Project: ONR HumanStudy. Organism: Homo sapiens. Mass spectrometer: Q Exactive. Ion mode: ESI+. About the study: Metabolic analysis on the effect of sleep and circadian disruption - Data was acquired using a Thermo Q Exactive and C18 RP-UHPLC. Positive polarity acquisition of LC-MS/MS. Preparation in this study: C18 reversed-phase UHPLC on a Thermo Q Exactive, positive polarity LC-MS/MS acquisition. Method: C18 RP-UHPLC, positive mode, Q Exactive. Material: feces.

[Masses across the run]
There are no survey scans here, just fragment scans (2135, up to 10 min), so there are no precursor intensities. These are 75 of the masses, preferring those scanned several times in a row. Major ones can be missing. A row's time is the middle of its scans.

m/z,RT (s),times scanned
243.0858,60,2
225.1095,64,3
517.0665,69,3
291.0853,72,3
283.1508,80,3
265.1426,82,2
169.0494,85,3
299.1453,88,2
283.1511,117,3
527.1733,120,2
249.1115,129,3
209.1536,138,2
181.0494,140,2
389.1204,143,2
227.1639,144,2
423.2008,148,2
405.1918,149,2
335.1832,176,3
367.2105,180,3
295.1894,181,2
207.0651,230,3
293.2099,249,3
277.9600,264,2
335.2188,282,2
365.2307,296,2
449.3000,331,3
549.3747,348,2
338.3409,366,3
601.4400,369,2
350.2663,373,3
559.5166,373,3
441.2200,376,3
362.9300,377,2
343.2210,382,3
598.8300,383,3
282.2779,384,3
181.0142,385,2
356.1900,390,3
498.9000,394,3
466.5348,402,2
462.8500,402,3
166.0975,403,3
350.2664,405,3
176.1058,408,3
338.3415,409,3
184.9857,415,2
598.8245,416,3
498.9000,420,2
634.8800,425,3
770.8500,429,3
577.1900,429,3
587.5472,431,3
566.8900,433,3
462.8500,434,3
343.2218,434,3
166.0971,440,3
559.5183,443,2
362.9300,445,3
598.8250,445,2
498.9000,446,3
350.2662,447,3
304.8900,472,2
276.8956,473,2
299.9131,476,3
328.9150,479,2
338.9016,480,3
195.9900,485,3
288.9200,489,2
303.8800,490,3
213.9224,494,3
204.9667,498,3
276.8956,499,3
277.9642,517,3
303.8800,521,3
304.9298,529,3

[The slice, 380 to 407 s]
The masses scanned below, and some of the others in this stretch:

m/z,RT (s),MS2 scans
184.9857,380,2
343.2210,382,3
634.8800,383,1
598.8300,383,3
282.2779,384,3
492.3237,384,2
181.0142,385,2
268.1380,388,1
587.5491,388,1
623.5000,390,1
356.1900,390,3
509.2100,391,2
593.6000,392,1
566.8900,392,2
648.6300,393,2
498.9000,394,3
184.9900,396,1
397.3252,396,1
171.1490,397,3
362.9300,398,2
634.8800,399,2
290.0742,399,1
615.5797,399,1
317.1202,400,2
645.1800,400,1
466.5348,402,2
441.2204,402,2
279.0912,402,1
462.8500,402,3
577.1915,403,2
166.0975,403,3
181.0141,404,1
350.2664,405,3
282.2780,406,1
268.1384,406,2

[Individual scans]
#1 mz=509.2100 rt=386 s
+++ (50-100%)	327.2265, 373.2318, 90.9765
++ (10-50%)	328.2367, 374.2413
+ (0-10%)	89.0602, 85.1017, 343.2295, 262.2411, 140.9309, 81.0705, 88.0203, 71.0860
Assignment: Low-mass fragments fit 89.0602 C4H9O2+, 85.1017 C6H13+. No confident formula. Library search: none.

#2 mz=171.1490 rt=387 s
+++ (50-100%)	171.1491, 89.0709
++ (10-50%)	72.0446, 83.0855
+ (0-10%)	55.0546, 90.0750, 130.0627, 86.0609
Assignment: C9H19N2O+; most likely C9H18N2O as [M+H]+. No structure assigned. Confidence 0.89.
Peak assignments: 55.0546 C4H7+; 72.0446 C3H6NO+; 83.0855 C6H11+; 86.0609 C4H8NO+; 89.0709 C3H9N2O+; 171.1491 precursor
Ranked candidates for C9H18N2O [M+H]+: 3-Cyclohexyl-1,1-dimethylurea, CN(C)C(=O)NC1CCCCC1: 0.28; not listed: 0.72

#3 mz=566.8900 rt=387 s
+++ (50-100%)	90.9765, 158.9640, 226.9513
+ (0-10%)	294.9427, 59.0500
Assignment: Likely salt cluster ion. Confidence 0.80.

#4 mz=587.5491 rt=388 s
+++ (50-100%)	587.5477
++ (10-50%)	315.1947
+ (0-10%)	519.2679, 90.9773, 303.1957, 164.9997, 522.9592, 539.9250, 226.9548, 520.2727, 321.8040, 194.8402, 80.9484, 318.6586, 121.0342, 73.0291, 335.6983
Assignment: Ion formula C36H72N2NaO2+; adduct and structure open. Another ion of the same compound would help confirm this.

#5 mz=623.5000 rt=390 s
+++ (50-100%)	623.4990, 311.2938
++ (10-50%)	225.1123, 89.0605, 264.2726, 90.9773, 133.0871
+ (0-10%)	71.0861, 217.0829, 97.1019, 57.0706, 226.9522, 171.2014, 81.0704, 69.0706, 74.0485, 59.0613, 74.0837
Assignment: Low-mass fragments fit 97.1019 C7H13+, 89.0605 C4H9O2+, 81.0704 C6H9+, 71.0861 C5H11+, 69.0706 C5H9+, 59.0613 C2H7N2+, 57.0706 C4H9+. No confident formula. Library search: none.

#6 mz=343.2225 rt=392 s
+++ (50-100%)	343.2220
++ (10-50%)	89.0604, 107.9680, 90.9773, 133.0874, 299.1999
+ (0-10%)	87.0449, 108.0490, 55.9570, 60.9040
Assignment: Low-mass fragments fit 89.0604 C4H9O2+, 87.0449 C4H7O2+. No confident formula. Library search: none.

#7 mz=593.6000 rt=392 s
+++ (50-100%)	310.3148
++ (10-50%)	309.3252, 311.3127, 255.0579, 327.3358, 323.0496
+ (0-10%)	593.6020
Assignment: Ion formula C38H77N2O2+; adduct and structure open. This scan alone may not settle the call. Some main peaks are unassigned, so the spectrum may be mixed.

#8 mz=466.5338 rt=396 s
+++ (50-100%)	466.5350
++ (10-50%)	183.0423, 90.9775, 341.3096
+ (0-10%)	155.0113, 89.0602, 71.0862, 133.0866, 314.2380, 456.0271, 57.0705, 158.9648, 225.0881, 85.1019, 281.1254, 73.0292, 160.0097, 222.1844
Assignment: Ion formula probably C32H68N+.

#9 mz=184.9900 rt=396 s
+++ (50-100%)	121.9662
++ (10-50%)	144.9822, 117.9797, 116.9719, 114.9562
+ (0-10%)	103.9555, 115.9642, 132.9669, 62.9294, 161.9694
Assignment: Likely inorganic or metal-containing ion. Confidence 0.80.

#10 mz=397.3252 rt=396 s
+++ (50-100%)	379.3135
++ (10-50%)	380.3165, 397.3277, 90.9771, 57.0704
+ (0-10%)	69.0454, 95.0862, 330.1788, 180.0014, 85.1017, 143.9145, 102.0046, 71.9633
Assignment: Losses from the precursor: H2O to 379.3135. Low-mass fragments fit 95.0862 C7H11+, 85.1017 C6H13+, 69.0454 C3H5N2+, 57.0704 C4H9+. No confident formula. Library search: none.

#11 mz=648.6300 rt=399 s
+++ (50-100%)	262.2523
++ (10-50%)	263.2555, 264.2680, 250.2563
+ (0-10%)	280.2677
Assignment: C42H82NO3+; most likely C42H81NO3 as [M+H]+. No structure assigned. This scan alone may not settle the call. Confidence 0.86.
Peak assignments: 262.2523 C18H32N+; 264.2680 C18H34N+

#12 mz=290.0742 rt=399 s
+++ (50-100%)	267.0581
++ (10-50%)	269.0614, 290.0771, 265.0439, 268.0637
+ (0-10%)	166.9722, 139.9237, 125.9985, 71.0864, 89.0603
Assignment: Low-mass fragments fit 89.0603 C4H9O2+, 71.0864 C5H11+. No confident formula. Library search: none.

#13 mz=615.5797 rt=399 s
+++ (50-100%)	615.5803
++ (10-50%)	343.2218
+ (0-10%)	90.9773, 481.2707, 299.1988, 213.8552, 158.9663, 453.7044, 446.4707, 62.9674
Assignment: Ion formula C38H76N2NaO2+; adduct and structure open. Another ion of the same compound would help confirm this.

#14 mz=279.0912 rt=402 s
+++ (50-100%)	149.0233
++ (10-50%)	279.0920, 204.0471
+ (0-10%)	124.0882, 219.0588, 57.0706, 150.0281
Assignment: Ion formula probably C18H16OP+. Some main peaks are unassigned, so the spectrum may be mixed.

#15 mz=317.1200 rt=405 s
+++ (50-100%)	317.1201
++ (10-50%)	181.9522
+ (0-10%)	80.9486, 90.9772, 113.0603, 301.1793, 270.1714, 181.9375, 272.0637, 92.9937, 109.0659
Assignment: Ion formula probably C12H22NaO8+. Another ion of the same compound would help confirm this.

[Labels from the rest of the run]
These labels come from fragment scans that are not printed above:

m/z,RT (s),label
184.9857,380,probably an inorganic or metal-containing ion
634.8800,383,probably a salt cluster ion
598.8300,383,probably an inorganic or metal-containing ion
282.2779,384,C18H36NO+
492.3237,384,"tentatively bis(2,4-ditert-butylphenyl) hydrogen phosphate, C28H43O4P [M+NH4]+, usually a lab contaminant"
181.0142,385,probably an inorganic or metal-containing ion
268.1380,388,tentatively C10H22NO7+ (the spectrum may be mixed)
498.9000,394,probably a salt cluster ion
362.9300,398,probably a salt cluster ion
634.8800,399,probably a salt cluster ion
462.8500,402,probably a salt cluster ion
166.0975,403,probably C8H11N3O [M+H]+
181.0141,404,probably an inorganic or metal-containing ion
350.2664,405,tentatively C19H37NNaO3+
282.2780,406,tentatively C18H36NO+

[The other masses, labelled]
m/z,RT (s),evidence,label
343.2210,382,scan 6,unassigned
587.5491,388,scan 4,probably C36H72N2NaO2+
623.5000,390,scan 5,unassigned
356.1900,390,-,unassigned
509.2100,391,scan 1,unassigned
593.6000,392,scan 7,probably C38H77N2O2+ (the spectrum may be mixed)
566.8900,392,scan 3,probably a salt cluster ion
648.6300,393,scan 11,probably C42H81NO3 [M+H]+
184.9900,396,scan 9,probably an inorganic or metal-containing ion
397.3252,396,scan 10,unassigned
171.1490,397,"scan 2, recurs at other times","probably C9H18N2O [M+H]+ (perhaps background, or a peak's tail)"
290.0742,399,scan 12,unassigned
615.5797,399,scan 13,probably C38H76N2NaO2+
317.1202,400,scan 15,tentatively C12H22NaO8+
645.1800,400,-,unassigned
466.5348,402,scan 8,tentatively C32H68N+
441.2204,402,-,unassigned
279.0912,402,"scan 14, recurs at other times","tentatively C18H16OP+ (the spectrum may be mixed) (perhaps background, or a peak's tail)"
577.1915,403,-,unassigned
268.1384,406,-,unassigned